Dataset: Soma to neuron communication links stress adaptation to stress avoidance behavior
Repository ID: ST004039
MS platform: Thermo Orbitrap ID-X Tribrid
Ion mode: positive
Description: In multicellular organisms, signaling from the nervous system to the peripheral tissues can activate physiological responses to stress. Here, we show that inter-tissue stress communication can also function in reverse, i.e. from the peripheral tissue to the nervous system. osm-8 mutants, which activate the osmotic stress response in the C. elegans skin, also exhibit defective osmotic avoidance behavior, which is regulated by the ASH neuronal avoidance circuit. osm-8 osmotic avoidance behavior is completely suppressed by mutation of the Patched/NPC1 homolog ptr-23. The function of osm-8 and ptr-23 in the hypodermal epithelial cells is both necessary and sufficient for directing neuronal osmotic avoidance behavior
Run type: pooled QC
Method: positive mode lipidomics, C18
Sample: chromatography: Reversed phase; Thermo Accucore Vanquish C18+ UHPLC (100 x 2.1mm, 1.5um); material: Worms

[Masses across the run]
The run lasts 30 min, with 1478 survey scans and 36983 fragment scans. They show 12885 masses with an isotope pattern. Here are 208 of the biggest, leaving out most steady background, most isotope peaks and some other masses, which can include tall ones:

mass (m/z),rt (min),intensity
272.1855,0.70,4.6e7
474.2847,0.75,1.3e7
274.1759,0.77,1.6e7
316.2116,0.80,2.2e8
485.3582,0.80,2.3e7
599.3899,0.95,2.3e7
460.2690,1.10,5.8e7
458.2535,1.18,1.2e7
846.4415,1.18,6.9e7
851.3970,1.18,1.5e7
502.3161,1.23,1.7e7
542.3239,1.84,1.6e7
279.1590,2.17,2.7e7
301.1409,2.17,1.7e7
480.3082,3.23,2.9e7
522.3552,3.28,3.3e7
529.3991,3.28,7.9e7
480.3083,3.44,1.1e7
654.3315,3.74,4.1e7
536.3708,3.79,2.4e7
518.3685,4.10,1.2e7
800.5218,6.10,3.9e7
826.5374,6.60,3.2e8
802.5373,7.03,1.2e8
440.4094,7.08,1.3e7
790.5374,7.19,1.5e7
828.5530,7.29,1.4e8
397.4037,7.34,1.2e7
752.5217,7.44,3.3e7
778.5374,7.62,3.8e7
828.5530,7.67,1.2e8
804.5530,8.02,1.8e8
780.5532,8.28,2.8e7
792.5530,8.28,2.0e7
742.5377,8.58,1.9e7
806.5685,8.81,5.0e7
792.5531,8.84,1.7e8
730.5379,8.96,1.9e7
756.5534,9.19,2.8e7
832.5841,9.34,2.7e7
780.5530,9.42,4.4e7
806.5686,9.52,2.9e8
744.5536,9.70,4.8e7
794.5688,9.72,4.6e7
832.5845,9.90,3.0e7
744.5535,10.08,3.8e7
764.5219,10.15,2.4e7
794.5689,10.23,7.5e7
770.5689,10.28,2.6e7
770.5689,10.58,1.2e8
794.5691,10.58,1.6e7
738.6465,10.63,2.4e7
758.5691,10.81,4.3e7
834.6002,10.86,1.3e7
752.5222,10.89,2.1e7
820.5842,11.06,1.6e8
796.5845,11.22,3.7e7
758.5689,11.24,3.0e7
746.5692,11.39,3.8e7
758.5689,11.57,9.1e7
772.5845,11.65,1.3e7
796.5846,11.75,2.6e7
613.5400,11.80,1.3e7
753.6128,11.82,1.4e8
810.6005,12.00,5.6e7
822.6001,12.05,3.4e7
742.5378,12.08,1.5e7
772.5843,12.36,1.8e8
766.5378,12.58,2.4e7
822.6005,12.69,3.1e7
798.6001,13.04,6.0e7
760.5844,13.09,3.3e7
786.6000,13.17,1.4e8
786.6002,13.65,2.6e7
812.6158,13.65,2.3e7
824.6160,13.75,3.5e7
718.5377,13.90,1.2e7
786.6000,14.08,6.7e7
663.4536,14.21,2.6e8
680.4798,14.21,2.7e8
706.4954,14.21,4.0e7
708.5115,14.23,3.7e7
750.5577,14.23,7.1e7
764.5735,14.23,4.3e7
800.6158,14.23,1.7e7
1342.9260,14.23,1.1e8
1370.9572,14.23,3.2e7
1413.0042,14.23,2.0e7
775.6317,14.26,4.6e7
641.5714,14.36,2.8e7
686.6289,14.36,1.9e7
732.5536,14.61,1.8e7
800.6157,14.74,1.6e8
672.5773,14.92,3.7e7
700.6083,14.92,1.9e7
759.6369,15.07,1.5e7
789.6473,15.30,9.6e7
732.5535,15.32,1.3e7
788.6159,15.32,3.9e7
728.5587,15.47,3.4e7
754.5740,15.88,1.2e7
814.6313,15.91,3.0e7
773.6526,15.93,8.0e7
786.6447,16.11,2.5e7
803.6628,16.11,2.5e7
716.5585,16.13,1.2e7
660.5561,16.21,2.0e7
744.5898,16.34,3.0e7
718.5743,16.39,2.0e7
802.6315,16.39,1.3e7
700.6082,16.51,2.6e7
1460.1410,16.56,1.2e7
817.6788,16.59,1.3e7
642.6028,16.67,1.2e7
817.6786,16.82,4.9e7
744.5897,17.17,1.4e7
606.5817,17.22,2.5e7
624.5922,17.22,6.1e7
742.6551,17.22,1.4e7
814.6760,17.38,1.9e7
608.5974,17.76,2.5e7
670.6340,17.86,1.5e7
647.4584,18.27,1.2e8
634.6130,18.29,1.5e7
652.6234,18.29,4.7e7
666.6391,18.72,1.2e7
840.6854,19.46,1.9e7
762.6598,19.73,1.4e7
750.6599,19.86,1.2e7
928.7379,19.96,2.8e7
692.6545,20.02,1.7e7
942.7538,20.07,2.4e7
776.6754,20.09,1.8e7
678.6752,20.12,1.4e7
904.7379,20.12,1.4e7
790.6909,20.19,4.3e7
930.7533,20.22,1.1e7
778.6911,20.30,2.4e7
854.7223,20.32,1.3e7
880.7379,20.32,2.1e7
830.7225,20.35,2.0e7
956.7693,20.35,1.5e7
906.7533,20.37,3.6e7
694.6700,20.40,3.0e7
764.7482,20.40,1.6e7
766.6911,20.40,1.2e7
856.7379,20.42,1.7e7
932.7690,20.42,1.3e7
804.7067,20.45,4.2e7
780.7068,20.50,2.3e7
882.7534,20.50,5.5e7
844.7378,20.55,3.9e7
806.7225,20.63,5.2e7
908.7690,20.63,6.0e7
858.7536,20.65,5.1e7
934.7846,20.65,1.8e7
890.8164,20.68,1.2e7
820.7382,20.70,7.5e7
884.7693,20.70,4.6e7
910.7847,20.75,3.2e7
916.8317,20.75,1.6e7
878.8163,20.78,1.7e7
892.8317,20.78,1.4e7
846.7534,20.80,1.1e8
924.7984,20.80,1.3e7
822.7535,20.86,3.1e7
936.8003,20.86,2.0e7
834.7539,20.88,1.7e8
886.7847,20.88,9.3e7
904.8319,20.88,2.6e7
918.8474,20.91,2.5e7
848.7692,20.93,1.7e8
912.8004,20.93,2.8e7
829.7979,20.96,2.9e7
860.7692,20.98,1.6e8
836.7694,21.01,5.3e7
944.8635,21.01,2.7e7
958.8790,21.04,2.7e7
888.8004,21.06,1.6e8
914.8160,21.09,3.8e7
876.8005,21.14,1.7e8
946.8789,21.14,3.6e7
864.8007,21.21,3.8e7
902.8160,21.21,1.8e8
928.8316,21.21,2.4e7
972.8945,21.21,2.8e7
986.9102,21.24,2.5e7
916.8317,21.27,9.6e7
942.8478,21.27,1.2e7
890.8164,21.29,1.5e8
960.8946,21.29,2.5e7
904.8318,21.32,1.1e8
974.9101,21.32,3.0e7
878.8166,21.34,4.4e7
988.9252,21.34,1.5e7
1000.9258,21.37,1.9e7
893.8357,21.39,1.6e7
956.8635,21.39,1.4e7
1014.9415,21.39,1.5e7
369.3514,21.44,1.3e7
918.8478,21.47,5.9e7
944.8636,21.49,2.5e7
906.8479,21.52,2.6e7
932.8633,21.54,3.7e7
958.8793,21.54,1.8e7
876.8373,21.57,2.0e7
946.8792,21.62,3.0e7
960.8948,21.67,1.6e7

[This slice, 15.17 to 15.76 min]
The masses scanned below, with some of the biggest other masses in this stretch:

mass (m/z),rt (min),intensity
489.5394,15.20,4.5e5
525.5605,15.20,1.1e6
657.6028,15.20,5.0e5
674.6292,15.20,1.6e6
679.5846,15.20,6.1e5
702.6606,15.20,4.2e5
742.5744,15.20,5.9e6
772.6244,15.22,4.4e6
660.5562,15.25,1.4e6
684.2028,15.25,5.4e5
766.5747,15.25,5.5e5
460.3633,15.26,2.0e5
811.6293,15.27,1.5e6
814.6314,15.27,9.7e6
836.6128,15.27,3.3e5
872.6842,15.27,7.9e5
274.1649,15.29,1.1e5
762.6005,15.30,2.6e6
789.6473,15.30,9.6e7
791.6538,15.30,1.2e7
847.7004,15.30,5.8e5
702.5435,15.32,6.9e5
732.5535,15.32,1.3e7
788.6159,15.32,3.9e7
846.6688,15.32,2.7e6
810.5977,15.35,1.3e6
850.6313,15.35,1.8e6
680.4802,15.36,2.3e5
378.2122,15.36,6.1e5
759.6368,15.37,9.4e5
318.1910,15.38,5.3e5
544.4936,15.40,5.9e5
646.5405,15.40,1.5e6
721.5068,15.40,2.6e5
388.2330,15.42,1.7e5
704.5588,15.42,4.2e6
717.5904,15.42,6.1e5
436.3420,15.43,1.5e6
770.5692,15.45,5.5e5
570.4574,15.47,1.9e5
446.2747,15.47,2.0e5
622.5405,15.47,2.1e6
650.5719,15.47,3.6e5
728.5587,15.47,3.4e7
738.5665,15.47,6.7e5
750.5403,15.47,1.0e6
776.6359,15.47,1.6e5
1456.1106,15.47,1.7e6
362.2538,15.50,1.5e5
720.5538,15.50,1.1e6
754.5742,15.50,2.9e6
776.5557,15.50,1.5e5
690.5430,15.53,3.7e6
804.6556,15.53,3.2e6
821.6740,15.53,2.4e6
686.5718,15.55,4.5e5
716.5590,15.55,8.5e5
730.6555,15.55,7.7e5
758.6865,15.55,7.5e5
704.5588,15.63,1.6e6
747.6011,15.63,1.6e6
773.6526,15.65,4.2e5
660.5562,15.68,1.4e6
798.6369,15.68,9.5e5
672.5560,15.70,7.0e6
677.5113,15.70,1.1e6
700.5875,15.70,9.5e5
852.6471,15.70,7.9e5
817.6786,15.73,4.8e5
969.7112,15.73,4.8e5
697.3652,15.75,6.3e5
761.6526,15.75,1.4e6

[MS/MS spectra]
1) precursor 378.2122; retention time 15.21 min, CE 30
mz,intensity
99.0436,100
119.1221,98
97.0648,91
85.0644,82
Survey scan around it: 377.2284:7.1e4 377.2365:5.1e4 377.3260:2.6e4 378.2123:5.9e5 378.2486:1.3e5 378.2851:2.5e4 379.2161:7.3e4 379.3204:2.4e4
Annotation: Likely formula C17H28O8 ([M+NH4]+, ion C17H32NO8+). A better scan would help confirm this. (p = 0.86).
Peak formulas, by exact mass: 99.0436 C5H7O2+; 97.0648 C6H9O+; 85.0644 C5H9O+
Candidates for C17H28O8 [M+NH4]+, with the chance of each: 0.34 C(OCC(COCC1CO1)(COCC1CO1)COCC1CO1)C1CO1; 0.05 CCC(=O)OCC(COC(=O)CC)(COC(=O)CC)COC(=O)CC; 0.61 none of these

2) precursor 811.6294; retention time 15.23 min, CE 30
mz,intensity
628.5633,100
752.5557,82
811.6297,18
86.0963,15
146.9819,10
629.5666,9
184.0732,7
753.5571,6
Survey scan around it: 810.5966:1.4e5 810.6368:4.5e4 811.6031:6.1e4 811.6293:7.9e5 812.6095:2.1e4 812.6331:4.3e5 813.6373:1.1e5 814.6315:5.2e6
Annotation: Likely the lipid SM 39:1;O3 (C44H89N2O7P, [M+Na]+). (p = 0.80).
Peak formulas, by exact mass: 811.6297 precursor; 752.5557 C41H80NNaO7P+ loss of C3H9N; 146.9819 C2H5NaO4P+; 86.0963 C5H12N+

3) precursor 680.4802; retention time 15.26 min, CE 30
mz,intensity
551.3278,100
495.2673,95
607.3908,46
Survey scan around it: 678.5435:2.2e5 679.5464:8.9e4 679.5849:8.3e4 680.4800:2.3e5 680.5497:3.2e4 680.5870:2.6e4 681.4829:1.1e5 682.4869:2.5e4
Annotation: [M+NH4]+ of C42H63O4P; best candidate, uncertain: Tris(2,4-di-tert-butylphenyl)phosphate, CC(C)(C)c1ccc(OP(=O)(Oc2ccc(C(C)(C)C)cc2C(C)(C)C)Oc2ccc(C(C)(C)C)cc2C(C)(C)C)c(C(C)(C)C)c1. A better scan would help confirm this. (p = 0.50).
Peak formulas, by exact mass: 607.3908 C38H56O4P+ loss of C4H11N; 551.3278 C34H48O4P+
Candidates for C42H63O4P [M+NH4]+, with the chance of each: 0.50 Tris(2,4-di-tert-butylphenyl)phosphate, CC(C)(C)c1ccc(OP(=O)(Oc2ccc(C(C)(C)C)cc2C(C)(C)C)Oc2ccc(C(C)(C)C)cc2C(C)(C)C)c(C(C)(C)C)c1; 0.50 none of these

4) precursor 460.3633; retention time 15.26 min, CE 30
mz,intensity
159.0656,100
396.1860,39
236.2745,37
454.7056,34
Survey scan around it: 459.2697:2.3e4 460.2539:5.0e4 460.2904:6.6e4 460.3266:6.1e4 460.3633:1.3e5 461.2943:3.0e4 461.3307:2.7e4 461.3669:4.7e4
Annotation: Composition C25H50NO6+; not identified further. A better scan would help confirm this. Some main peaks are unassigned, so the spectrum may be mixed. The spectrum may be mixed.

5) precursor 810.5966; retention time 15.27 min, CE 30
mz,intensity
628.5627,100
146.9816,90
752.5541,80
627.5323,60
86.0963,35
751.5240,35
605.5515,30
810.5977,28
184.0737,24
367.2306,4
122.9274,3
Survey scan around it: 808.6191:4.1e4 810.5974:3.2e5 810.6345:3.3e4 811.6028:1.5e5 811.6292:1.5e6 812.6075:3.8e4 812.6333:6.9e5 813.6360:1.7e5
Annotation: Composition C44H86NNaO8P+; not identified further. A better scan would help confirm this. (p = 0.93).
Peak formulas, by exact mass: 810.5977 precursor; 752.5541 C41H80NNaO7P+ loss of C3H6O; 751.5240 C41H77NaO8P+ loss of C3H9N; 628.5627 C39H75NNaO3+; 605.5515 C42H71NO+•; 146.9816 C2H5NaO4P+; 86.0963 C5H12N+

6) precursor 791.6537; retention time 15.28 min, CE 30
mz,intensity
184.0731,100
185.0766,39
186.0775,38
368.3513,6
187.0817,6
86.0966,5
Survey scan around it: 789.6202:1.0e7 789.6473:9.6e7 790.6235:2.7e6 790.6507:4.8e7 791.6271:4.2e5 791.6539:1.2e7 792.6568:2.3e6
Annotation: Likely the lipid PC O-36:2 (C44H86NO7P, [M+NH4]+). The selected precursor is its M+2 isotope peak. (p = 0.72)

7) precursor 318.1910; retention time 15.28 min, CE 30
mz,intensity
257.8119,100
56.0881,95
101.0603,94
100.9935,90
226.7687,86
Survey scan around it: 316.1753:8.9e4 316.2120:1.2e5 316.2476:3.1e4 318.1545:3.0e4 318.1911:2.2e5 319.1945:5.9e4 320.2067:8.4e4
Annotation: Ion formula probably C15H28NO6+. A better scan would help confirm this. Some main peaks are unassigned, so the spectrum may be mixed.

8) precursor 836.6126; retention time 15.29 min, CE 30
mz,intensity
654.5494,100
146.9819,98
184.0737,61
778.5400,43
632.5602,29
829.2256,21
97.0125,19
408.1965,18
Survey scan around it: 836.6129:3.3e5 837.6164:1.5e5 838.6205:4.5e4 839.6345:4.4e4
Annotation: Tentatively the lipid PC 38:2 (C46H88NO8P, [M+Na]+). (p = 0.52).
Peak formulas, by exact mass: 632.5602 C40H74NO4+; 146.9819 C2H5NaO4P+

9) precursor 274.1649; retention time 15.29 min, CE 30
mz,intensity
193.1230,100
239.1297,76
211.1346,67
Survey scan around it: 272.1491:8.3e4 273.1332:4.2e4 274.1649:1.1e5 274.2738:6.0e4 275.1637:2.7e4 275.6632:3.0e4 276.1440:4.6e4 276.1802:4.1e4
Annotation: Composition C13H24NO5+; not identified further. A better scan would help confirm this.

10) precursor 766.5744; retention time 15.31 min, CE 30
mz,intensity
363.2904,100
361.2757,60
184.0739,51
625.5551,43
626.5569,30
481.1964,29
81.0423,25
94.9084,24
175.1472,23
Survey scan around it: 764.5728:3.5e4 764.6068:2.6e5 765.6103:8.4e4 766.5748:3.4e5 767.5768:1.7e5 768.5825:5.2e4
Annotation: Ion formula probably C44H81NO7P+. (p = 0.89). Likely class: Glycerophospholipids.
Peak formulas, by exact mass: 625.5551 C42H73O3+; 363.2904 C26H37N+•; 361.2757 C26H35N+•; 184.0739 C5H15NO4P+; 175.1472 C13H19+

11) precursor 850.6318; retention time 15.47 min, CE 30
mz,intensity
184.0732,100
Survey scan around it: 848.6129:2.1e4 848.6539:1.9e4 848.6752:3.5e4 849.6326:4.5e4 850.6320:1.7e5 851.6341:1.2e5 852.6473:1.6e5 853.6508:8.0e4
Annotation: Likely formula C49H88NO8P ([M+H]+, ion C49H89NO8P+). (p = 0.71). Likely class: Glycerophospholipids. A better scan would help confirm this.
Peak formulas, by exact mass: 184.0732 C5H15NO4P+

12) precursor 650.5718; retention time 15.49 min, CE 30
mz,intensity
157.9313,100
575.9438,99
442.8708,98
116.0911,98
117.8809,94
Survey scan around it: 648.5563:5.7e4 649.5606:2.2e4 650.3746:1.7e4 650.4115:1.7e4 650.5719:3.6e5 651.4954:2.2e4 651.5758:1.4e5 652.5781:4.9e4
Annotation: Likely inorganic or metal-containing ion. (p = 0.65)

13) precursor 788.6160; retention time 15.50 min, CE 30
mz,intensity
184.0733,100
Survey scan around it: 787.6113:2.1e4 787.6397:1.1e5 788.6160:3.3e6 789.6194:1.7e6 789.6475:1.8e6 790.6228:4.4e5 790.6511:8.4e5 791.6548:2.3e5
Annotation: Likely formula C44H86NO8P ([M+H]+, ion C44H87NO8P+). (p = 0.99). Likely class: Glycerophospholipids.
Peak formulas, by exact mass: 184.0733 C5H15NO4P+

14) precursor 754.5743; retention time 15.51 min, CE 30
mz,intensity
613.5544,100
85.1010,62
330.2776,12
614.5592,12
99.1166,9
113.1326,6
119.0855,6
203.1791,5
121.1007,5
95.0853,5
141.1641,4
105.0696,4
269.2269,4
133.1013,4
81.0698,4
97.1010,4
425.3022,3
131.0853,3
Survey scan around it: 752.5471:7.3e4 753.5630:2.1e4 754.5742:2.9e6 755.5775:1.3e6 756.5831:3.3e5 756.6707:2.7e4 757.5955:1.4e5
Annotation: Likely formula C43H80NO7P ([M+H]+, ion C43H81NO7P+). (p = 0.94). Likely class: Glycerophospholipids.
Peak formulas, by exact mass: 613.5544 C41H73O3+; 330.2776 C22H36NO+; 203.1791 C15H23+; 141.1641 C10H21+; 121.1007 C9H13+; 119.0855 C9H11+; 113.1326 C8H17+; 105.0696 C8H9+; 99.1166 C7H15+; 95.0853 C7H11+; 85.1010 C6H13+

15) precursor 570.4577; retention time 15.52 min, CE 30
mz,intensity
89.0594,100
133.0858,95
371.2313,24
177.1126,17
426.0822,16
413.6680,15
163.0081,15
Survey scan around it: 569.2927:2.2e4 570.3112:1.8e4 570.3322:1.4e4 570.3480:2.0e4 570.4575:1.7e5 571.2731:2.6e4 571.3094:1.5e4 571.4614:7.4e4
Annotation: Likely formula C29H60O9 ([M+NH4]+, ion C29H64NO9+). (p = 0.94). Likely class: Organooxygen compounds.
Peak formulas, by exact mass: 177.1126 C8H17O4+; 133.0858 C6H13O3+; 89.0594 C4H9O2+
Candidates for C29H60O9 [M+NH4]+, with the chance of each: 0.26 CCCCCCCCCCCC(C)OCCOCCOCCOCCOCCOCCOCCOCCO; 0.14 CCCCCCCCCCCCCOCCOCCOCCOCCOCCOCCOCCOCCO; 0.04 CCCCCCCCCCC(CC)OCCOCCOCCOCCOCCOCCOCCOCCO (in silico); 0.03 CCCCCCC(CCCCCC)OCCOCCOCCOCCOCCOCCOCCOCCO (in silico); 0.53 none of these

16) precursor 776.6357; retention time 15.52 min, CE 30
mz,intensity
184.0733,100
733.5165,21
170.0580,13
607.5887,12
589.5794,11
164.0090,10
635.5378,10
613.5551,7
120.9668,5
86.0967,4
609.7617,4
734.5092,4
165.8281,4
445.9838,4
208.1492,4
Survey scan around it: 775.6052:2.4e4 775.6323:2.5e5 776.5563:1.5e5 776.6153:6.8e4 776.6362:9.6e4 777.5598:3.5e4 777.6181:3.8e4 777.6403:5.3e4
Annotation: Tentatively the lipid PE-Cer 41:1;O3 (C43H87N2O7P, [M+H]+). The selected precursor is its M+1 isotope peak. (p = 0.67) The spectrum may be mixed.

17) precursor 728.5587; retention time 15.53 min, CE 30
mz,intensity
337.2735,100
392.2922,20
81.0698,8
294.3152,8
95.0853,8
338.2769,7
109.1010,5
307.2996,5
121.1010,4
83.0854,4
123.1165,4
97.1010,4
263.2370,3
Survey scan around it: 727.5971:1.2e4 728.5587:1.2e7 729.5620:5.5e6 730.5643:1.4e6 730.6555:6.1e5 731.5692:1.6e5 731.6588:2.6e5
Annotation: Composition C41H79NO7P+; not identified further. (p = 1.00). Likely class: Glycerophospholipids.
Peak formulas, by exact mass: 392.2922 C20H43NO4P+; 337.2735 C21H37O3+; 307.2996 C21H39O+; 294.3152 C20H40N+; 121.1010 C9H13+; 109.1010 C8H13+; 95.0853 C7H11+; 83.0854 C6H11+; 81.0698 C6H9+

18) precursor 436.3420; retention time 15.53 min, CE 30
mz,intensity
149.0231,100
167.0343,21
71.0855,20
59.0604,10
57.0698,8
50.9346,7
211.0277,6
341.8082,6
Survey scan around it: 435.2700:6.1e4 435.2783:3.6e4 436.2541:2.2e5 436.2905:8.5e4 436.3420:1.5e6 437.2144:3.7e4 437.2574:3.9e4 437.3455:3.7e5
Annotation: Likely formula C26H42O4 ([M+NH4]+, ion C26H46NO4+). (p = 0.94). Likely class: Benzene and substituted derivatives.
Peak formulas, by exact mass: 167.0343 C8H7O4+; 149.0231 C8H5O3+; 71.0855 C5H11+; 57.0698 C4H9+

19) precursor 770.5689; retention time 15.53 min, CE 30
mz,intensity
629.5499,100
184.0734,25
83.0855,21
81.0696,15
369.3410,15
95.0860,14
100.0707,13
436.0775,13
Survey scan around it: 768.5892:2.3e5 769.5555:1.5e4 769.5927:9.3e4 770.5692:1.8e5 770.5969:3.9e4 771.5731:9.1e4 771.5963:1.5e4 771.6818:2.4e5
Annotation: Composition C43H81NO8P+; not identified further. (p = 1.00). Likely class: Glycerophospholipids.
Peak formulas, by exact mass: 629.5499 C41H73O4+; 184.0734 C5H15NO4P+; 95.0860 C7H11+; 83.0855 C6H11+; 81.0696 C6H9+

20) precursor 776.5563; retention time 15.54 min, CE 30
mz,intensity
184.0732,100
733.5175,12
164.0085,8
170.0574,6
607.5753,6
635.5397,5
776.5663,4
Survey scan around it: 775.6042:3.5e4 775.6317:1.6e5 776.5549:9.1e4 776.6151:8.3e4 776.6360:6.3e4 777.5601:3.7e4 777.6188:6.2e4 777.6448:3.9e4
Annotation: Comes out with scan 14, and the two masses fit one molecule, C43H80NO7P, as [M+H]+ there and [M+Na]+ here. The ion is then C43H80NNaO7P+.
Peak formulas, by exact mass: 164.0085 C2H8NNaO4P+

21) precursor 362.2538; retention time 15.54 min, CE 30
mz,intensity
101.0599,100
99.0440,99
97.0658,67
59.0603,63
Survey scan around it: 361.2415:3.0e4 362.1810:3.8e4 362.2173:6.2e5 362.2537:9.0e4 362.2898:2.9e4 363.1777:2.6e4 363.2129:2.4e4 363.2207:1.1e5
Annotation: Ion formula probably C18H36NO6+. A better scan would help confirm this. (p = 0.84) The spectrum may be mixed.
Peak formulas, by exact mass: 101.0599 C5H9O2+; 99.0440 C5H7O2+

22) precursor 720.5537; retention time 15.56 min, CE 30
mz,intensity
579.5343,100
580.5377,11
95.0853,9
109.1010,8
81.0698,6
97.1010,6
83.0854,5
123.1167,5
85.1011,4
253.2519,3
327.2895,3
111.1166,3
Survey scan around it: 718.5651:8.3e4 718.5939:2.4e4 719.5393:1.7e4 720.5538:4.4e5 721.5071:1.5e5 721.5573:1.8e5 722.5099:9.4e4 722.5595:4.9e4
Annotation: Fragments are those of a phosphatidylethanolamine. Mass fits PE 34:0, C39H78NO8P, as [M+H]+.
Peak formulas, by exact mass: 579.5343 C37H71O4+; 123.1167 C9H15+; 109.1010 C8H13+; 97.1010 C7H13+; 95.0853 C7H11+; 85.1011 C6H13+; 83.0854 C6H11+; 81.0698 C6H9+

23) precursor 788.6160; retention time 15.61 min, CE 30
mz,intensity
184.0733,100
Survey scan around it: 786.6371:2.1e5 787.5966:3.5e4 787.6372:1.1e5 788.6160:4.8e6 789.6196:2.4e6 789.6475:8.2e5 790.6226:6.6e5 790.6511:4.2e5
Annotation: Likely formula C44H86NO8P ([M+H]+, ion C44H87NO8P+). (p = 0.99). Likely class: Glycerophospholipids.
Peak formulas, by exact mass: 184.0733 C5H15NO4P+

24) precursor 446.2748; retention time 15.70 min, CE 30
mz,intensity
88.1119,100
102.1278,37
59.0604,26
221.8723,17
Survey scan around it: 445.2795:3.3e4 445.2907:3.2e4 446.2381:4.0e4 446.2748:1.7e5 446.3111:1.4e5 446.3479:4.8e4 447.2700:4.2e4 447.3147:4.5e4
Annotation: Ion formula probably C22H40NO8+. A better scan would help confirm this. (p = 0.73) The spectrum may be mixed.
Peak formulas, by exact mass: 102.1278 C6H16N+; 88.1119 C5H14N+

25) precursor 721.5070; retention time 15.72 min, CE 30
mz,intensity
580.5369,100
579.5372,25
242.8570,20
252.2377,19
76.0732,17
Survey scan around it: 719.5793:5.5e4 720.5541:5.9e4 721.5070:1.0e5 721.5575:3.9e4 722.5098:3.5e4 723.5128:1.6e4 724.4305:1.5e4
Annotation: Ion formula probably C44H70N2O4P+. Another ion of the same compound would help confirm this.

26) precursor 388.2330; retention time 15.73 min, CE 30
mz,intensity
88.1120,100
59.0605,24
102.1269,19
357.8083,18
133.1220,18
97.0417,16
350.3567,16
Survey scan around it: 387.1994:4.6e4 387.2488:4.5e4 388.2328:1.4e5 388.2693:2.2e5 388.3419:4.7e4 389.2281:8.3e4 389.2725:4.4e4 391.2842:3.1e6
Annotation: Ion formula probably C19H34NO7+. Another ion of the same compound would help confirm this. (p = 0.55) The spectrum may be mixed.
Peak formulas, by exact mass: 133.1220 C7H17O2+; 102.1269 C6H16N+; 88.1120 C5H14N+

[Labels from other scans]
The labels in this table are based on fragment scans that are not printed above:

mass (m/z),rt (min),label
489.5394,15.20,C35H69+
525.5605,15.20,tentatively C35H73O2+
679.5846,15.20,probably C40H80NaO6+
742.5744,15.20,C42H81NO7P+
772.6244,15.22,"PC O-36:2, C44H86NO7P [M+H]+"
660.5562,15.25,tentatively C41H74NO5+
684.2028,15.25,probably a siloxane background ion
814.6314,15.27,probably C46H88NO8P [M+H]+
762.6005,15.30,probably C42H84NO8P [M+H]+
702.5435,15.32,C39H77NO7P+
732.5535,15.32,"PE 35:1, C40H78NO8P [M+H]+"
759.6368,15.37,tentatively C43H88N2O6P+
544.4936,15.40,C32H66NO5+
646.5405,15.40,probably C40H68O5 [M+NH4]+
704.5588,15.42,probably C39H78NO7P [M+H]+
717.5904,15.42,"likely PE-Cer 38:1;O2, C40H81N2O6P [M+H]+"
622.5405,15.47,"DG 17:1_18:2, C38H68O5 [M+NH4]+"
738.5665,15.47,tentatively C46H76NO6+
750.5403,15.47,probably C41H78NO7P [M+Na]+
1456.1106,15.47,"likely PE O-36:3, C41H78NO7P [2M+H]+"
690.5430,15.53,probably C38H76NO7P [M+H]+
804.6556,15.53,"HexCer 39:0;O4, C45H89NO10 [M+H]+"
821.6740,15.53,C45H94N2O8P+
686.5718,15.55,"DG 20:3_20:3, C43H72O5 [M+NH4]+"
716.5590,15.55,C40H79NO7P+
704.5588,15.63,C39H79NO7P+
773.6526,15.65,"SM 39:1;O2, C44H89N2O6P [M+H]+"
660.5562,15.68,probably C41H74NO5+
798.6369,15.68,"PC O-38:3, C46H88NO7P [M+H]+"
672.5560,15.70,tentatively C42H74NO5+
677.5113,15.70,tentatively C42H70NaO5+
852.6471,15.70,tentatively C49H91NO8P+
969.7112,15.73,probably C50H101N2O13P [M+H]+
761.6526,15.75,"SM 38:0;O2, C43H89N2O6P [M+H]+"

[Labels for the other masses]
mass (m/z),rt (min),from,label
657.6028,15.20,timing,probably [M+H]+ of the molecule that gives 679.5846 (C40H80O6)
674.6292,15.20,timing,probably [M+NH4]+ of the molecule that gives 679.5846 (C40H80O6)
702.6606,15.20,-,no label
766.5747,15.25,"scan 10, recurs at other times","tentatively C44H81NO7P+ (perhaps background, or a peak's tail)"
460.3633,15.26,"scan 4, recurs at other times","probably C25H50NO6+ (the spectrum may be mixed) (perhaps background, or a peak's tail)"
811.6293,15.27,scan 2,"likely SM 39:1;O3, C44H89N2O7P [M+Na]+"
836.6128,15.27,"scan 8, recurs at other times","tentatively PC 38:2, C46H88NO8P [M+Na]+ (perhaps background, or a peak's tail)"
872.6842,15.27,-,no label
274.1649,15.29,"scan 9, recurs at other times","probably C13H24NO5+ (perhaps background, or a peak's tail)"
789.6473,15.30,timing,probably [M+H]+ of the molecule that gives 811.6293 (likely SM 39:1;O3)
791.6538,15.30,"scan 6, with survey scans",probably an isotope peak of 789.6473
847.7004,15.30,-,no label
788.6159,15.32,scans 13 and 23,probably C44H86NO8P [M+H]+
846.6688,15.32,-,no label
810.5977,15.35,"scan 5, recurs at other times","probably C44H86NNaO8P+ (perhaps background, or a peak's tail)"
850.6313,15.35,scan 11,probably C49H88NO8P [M+H]+
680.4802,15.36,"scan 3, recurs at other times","tentatively Tris(2,4-di-tert-butylphenyl)phosphate, C42H63O4P [M+NH4]+, usually a lab contaminant (perhaps background, or a peak's tail)"
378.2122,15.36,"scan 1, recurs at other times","probably C17H28O8 [M+NH4]+ (perhaps background, or a peak's tail)"
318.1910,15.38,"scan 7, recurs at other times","tentatively C15H28NO6+ (the spectrum may be mixed) (perhaps background, or a peak's tail)"
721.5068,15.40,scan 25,tentatively C44H70N2O4P+
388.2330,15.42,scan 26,tentatively C19H34NO7+ (the spectrum may be mixed)
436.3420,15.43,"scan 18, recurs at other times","probably C26H42O4 [M+NH4]+ (perhaps background, or a peak's tail)"
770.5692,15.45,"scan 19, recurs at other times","C43H81NO8P+ (perhaps background, or a peak's tail)"
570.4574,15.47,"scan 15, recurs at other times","probably C29H60O9 [M+NH4]+ (perhaps background, or a peak's tail)"
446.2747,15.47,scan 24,tentatively C22H40NO8+ (the spectrum may be mixed)
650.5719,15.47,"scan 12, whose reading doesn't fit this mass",no label
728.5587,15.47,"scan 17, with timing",probably [M+H]+ of the molecule that gives 750.5403 (C41H78NO7P)
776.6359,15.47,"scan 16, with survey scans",probably an isotope peak of 775.6323
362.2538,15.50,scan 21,tentatively C18H36NO6+ (the spectrum may be mixed)
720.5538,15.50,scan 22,"PE 34:0, C39H78NO8P [M+H]+"
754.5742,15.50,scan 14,probably C43H80NO7P [M+H]+
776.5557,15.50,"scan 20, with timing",probably [M+Na]+ of the molecule that gives 754.5742 (C43H80NO7P)
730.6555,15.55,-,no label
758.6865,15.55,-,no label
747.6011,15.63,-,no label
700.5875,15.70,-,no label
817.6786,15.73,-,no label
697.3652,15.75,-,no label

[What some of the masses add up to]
- At 15.20 min, 3 masses probably come from one molecule, C40H80O6: 679.5846 [M+Na]+, 657.6028 [M+H]+ and 674.6292 [M+NH4]+.
- At 15.27 min, 2 masses probably come from one molecule, likely SM 39:1;O3 (C44H89N2O7P): 811.6293 [M+Na]+ and 789.6473 [M+H]+.
- At 15.47 min, 2 masses probably come from one molecule, C41H78NO7P: 750.5403 [M+Na]+ and 728.5587 [M+H]+.
- At 15.50 min, 2 masses probably come from one molecule, C43H80NO7P: 754.5742 [M+H]+ and 776.5557 [M+Na]+.